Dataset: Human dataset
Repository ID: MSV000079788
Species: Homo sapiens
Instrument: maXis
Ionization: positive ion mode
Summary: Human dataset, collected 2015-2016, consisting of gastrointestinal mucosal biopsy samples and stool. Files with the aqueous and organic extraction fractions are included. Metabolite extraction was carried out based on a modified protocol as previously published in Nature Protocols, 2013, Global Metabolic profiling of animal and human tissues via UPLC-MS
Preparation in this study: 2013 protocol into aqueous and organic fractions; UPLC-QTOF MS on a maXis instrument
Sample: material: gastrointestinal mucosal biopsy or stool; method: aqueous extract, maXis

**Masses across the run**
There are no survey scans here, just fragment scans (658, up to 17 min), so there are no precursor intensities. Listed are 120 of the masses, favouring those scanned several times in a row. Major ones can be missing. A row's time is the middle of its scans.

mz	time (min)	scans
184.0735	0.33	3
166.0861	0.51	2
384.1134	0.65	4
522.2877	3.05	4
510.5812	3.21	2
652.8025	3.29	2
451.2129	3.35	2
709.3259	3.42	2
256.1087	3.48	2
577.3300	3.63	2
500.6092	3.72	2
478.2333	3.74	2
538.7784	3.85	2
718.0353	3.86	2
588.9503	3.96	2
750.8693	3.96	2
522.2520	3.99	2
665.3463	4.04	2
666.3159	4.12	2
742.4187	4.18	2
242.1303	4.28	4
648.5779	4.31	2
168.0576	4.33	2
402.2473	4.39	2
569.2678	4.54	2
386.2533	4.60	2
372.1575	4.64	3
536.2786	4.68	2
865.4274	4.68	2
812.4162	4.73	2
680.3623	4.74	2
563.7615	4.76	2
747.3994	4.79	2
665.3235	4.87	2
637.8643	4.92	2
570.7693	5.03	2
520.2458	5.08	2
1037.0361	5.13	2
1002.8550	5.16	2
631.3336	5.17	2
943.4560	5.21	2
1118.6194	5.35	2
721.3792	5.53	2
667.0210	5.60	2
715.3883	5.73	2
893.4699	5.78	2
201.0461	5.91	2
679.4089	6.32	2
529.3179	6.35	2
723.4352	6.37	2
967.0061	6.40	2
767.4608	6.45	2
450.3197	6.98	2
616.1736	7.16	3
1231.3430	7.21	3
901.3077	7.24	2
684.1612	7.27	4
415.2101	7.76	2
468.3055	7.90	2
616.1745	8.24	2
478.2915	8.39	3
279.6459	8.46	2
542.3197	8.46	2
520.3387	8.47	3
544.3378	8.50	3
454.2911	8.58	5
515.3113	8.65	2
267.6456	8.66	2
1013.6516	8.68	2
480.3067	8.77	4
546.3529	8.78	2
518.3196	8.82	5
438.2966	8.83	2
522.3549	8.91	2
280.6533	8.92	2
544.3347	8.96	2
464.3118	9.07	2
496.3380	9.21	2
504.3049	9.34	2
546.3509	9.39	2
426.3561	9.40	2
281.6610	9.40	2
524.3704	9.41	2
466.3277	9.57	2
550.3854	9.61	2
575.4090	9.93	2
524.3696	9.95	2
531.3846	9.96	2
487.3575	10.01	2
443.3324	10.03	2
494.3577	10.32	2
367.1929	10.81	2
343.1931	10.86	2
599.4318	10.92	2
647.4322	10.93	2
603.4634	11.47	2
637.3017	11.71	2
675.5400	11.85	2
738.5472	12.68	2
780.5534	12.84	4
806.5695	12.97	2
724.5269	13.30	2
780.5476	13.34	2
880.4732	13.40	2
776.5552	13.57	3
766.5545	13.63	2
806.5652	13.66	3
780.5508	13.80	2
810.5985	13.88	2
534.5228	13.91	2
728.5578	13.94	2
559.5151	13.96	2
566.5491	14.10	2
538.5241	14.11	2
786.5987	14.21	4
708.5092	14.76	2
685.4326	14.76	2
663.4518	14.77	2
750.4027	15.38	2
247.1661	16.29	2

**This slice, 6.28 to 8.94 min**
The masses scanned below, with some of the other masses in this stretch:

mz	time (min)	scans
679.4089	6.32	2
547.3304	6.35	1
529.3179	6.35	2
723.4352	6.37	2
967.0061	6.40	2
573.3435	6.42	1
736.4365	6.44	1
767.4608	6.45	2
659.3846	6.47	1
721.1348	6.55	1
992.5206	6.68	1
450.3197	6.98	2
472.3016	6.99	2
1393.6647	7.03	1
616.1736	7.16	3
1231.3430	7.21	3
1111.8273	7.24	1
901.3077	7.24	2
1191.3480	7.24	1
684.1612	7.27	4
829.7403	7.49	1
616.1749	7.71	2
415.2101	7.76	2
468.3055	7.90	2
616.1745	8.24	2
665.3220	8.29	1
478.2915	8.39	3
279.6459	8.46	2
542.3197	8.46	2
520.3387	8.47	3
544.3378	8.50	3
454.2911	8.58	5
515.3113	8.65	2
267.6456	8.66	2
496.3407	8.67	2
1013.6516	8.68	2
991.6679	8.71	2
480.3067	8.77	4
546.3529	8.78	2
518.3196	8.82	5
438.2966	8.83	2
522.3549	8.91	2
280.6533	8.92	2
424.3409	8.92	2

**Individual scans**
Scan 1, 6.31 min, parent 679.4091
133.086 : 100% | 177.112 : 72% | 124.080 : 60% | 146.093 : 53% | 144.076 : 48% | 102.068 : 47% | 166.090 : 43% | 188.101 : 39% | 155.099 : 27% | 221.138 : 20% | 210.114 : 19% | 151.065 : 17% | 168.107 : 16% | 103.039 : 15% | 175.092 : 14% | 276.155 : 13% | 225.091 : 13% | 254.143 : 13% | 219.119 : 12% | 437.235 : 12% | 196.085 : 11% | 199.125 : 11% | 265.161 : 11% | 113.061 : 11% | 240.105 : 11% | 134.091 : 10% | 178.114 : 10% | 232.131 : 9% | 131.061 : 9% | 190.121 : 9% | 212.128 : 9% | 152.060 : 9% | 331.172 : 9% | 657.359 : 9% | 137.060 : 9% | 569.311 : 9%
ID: Tentative composition C30H63O16+. The call may need more than this one scan.

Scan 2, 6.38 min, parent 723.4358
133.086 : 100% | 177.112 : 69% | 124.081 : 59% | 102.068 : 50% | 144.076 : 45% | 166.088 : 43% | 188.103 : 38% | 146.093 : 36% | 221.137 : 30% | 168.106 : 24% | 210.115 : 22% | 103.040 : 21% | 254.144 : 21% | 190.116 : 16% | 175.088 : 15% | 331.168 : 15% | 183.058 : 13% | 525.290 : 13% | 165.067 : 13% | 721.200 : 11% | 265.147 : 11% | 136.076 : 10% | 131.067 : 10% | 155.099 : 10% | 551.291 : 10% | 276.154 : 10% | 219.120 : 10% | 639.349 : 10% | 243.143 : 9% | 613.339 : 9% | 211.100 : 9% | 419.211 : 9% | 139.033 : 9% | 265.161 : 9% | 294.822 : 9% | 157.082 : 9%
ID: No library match. No confident formula. Low-mass fragments fit 166.088 C9H12NO2+, 146.093 C5H12N3O2+, 103.040 C4H7O3+.

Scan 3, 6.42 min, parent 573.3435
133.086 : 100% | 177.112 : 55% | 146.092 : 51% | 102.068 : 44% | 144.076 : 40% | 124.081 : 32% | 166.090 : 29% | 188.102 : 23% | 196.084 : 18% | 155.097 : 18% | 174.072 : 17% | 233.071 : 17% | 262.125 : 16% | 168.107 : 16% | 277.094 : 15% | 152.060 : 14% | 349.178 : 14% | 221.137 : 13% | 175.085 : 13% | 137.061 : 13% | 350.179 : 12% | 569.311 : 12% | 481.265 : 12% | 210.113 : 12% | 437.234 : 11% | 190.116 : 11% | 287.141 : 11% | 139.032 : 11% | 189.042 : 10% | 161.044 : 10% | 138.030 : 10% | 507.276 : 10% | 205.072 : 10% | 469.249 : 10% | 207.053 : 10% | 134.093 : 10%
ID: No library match. No confident formula. Low-mass fragments fit 146.092 C5H12N3O2+, 138.030 C5H4N3O2+.

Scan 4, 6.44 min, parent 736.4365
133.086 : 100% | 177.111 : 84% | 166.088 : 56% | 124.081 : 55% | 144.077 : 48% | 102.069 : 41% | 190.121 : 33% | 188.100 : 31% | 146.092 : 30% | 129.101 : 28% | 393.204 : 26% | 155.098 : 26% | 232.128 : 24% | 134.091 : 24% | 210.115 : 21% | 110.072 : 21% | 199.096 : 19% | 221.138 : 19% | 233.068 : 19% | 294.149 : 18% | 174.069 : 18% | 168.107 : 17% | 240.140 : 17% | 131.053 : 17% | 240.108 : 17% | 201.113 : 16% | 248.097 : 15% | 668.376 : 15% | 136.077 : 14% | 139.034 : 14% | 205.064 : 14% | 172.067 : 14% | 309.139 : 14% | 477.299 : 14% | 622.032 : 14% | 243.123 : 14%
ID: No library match. No confident formula. Precursor loses C5H8 to 668.376. Low-mass fragments fit 146.092 C5H12N3O2+, 144.077 C5H10N3O2+.

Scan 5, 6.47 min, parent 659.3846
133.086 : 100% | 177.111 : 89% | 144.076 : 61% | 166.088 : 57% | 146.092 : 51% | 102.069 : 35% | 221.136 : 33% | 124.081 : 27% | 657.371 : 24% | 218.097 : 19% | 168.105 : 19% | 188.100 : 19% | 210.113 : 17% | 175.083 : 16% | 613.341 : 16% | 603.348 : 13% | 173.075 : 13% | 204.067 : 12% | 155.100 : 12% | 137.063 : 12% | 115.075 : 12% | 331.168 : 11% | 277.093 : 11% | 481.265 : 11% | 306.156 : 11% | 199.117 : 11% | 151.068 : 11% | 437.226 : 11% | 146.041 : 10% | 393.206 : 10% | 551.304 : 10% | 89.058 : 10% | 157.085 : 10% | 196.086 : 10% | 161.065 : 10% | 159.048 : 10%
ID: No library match. No confident formula. Low-mass fragments fit 166.088 C9H12NO2+, 146.092 C5H12N3O2+.

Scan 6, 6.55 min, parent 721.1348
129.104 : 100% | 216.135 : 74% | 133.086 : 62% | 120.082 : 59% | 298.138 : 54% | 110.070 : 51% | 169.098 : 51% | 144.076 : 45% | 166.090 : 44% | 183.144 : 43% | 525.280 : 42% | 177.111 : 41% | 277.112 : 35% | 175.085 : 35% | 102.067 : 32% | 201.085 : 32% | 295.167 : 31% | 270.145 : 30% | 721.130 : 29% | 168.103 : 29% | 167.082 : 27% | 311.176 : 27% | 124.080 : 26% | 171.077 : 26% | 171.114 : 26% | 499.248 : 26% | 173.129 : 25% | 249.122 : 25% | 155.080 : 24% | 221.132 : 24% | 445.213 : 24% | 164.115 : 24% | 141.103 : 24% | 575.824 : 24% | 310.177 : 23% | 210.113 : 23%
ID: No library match. No confident formula. Low-mass fragments fit 144.076 C5H10N3O2+, 120.082 C8H10N+.

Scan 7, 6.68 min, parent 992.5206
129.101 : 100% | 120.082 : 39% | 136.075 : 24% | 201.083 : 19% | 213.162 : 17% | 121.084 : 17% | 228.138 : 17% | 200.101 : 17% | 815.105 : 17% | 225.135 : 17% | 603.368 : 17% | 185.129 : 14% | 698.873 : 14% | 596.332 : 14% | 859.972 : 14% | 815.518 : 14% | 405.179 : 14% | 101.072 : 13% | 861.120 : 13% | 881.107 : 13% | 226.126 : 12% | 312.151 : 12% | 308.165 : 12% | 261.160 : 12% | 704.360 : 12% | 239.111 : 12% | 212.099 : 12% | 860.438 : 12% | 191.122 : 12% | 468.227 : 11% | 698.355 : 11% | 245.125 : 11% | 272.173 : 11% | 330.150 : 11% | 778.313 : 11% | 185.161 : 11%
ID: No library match. No confident formula. Low-mass fragments fit 120.082 C8H10N+, 101.072 C4H9N2O+.

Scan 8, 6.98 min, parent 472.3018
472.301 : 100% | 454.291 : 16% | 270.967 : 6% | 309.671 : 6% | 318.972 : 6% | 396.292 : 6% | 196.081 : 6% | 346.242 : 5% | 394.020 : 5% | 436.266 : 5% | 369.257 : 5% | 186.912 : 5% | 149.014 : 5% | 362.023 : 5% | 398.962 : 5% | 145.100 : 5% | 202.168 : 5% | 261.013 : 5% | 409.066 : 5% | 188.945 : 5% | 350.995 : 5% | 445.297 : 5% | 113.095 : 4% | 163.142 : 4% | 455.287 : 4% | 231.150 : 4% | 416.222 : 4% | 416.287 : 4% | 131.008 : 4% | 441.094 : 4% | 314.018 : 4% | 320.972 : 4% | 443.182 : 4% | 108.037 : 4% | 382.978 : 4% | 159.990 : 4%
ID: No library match. No confident formula. Precursor loses HCN to 445.297.

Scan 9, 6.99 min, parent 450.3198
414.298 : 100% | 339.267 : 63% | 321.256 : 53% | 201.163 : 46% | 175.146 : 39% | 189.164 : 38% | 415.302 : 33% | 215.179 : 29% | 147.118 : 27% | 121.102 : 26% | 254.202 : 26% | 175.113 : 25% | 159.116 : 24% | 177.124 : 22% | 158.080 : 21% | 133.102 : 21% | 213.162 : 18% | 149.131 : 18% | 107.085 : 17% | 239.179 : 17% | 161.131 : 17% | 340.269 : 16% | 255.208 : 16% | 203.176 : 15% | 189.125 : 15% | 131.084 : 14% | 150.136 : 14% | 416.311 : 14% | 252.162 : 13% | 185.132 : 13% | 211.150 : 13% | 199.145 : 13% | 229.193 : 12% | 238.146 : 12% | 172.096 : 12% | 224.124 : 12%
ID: Ion formula C26H44NO5+; adduct and structure open. This scan alone may not settle the call.

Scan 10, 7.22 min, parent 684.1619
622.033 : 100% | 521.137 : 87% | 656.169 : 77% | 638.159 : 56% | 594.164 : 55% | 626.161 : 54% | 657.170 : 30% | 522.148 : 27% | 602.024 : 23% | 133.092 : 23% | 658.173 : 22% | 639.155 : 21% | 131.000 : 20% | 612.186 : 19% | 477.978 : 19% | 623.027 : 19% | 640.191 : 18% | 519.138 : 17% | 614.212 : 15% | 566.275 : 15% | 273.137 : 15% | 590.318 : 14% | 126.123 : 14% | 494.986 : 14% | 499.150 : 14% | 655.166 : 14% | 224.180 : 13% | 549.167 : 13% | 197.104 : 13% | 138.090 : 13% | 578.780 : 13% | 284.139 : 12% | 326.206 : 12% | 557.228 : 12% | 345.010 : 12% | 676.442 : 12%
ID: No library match. No confident formula. Precursor loses CO to 656.169, CH2O2 to 638.159.

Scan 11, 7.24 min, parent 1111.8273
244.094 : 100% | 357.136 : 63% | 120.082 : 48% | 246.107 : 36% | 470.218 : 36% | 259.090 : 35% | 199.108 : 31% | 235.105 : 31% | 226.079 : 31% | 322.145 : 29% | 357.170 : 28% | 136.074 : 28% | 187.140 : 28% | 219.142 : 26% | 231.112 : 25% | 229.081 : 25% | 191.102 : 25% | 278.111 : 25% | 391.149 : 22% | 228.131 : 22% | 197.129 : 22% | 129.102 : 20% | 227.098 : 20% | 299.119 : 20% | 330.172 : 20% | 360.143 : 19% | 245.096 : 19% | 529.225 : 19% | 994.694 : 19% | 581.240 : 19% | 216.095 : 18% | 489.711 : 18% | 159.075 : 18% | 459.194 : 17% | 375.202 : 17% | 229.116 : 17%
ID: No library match. No confident formula. Low-mass fragments fit 120.082 C8H10N+.

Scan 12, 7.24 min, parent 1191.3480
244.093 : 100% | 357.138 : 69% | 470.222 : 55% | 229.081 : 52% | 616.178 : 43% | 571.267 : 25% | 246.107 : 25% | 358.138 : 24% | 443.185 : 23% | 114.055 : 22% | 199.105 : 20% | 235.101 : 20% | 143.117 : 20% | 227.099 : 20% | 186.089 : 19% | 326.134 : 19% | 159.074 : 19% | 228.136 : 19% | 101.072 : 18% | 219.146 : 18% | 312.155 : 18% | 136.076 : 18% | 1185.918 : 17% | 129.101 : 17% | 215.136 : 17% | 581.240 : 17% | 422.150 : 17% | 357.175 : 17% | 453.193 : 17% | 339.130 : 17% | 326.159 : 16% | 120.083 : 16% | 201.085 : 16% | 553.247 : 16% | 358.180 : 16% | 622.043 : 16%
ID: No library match. No confident formula. Low-mass fragments fit 120.083 C8H10N+, 101.072 C4H9N2O+.

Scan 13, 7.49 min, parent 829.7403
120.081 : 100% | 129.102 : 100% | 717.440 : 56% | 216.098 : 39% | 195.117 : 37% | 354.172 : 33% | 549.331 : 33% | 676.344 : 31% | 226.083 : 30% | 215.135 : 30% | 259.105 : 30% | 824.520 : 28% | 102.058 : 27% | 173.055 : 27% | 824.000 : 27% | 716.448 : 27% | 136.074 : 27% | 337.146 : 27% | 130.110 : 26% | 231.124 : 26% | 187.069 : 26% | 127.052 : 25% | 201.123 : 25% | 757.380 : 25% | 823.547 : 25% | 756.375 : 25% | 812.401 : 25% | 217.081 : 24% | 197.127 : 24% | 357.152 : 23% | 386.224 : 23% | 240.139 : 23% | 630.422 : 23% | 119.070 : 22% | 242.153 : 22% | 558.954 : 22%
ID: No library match. No confident formula. Low-mass fragments fit 120.081 C8H10N+, 119.070 C5H11O3+.

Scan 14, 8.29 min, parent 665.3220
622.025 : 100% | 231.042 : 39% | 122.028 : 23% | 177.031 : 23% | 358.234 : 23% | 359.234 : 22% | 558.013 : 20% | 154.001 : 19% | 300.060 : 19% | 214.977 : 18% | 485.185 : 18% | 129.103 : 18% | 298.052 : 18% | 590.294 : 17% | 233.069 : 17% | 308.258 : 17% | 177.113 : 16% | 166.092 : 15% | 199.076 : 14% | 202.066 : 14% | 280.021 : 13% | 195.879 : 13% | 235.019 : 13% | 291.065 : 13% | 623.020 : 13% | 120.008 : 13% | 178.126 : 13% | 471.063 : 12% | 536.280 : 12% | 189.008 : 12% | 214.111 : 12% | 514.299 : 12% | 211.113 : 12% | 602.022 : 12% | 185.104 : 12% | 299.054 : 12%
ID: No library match. No confident formula. Precursor loses C2H5NO2 to 590.294.

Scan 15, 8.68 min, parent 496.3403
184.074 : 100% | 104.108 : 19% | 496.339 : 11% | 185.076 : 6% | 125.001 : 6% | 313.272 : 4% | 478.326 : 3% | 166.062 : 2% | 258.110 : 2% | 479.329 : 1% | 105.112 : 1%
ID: lysophosphatidylcholine; LPC 16:0; C24H50NO7P; [M+H]+.
Peak assignments:
496.339 = precursor
184.074 = C5H15NO4P+
125.001 = C2H6O4P+
104.108 = C5H14NO+

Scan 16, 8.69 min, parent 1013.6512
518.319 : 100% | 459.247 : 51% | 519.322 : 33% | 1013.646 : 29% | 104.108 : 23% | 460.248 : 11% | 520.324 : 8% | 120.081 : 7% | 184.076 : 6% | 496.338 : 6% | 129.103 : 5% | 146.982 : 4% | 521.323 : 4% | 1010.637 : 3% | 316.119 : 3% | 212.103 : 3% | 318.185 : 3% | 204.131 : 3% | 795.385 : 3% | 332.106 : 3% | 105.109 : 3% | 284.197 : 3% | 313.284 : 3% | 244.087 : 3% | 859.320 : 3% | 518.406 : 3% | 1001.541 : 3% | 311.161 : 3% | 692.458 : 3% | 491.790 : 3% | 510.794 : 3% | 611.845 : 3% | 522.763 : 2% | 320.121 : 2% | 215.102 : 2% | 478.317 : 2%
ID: Appears at about the same time as scan 15, and together they fit one molecule, C24H50NO7P, as [M+H]+ there and [2M+Na]+ here. That would make the ion C48H100N2NaO14P2+.
Peak assignments:
184.076 = C12H10NO+
129.103 = C6H13N2O+
120.081 = C8H10N+
104.108 = C5H14NO+

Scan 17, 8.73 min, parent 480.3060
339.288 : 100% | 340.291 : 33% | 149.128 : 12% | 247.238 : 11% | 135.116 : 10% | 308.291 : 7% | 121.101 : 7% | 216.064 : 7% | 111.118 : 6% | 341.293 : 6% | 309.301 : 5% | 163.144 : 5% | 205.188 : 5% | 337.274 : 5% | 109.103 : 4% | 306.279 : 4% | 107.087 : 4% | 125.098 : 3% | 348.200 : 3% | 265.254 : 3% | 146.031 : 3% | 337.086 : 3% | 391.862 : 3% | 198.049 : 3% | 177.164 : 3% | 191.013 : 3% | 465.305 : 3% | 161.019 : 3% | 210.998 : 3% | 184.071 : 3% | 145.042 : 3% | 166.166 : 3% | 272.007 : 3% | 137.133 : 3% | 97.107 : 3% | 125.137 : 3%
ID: Lipid: LPE 18:1 (C23H46NO7P, [M+H]+).
Peak assignments:
337.274 = C21H37O3+
306.279 = C20H36NO+
216.064 = C5H15NO6P+
121.101 = C9H13+
111.118 = C8H15+
109.103 = C8H13+
107.087 = C8H11+

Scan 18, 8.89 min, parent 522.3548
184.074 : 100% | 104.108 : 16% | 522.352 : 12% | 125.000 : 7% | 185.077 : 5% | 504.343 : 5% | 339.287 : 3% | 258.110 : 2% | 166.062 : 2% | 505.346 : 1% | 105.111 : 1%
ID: [M+H]+ of LPC 18:1, C26H52NO7P (rule-based lipid annotation).
Peak assignments:
522.352 = precursor
184.074 = C5H15NO4P+
125.000 = C2H6O4P+
104.108 = C5H14NO+

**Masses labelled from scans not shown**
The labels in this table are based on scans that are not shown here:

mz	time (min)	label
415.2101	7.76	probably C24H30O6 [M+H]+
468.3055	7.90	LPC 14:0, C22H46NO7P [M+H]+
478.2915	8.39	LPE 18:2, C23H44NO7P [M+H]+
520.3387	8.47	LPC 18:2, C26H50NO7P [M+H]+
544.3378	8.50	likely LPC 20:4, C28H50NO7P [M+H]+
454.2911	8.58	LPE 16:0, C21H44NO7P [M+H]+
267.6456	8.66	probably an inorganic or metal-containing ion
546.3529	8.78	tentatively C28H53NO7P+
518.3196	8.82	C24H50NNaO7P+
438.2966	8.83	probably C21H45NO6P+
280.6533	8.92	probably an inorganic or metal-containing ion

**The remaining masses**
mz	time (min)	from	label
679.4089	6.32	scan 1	tentatively C30H63O16+
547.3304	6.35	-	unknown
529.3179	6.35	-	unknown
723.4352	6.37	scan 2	unknown
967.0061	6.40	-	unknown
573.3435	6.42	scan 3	unknown
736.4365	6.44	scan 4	unknown
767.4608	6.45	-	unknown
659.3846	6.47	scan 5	unknown
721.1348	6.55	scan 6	unknown
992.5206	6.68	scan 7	unknown
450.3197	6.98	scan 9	probably C26H44NO5+
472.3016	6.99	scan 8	unknown
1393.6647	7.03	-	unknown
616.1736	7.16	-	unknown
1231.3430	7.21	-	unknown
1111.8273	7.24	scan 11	unknown
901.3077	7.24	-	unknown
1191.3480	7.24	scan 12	unknown
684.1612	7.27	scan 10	unknown
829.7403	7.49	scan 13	unknown
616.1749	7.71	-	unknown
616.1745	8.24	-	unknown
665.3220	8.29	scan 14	unknown
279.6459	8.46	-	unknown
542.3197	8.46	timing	probably [M+Na]+ of the molecule that gives 520.3387 (LPC 18:2)
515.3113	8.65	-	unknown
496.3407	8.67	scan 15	LPC 16:0, C24H50NO7P [M+H]+
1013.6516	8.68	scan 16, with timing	probably [2M+Na]+ of the molecule that gives 496.3407 (LPC 16:0)
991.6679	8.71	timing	probably [2M+H]+ of the molecule that gives 496.3407 (LPC 16:0)
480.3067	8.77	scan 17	LPE 18:1, C23H46NO7P [M+H]+
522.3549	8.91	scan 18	LPC 18:1, C26H52NO7P [M+H]+
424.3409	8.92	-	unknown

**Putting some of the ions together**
- At 8.47 min, 2 masses probably come from one molecule, LPC 18:2 (C26H50NO7P): 520.3387 [M+H]+ and 542.3197 [M+Na]+.
- At 8.67 min, 3 masses probably come from one molecule, LPC 16:0 (C24H50NO7P): 496.3407 [M+H]+, 991.6679 [2M+H]+ and 1013.6516 [2M+Na]+.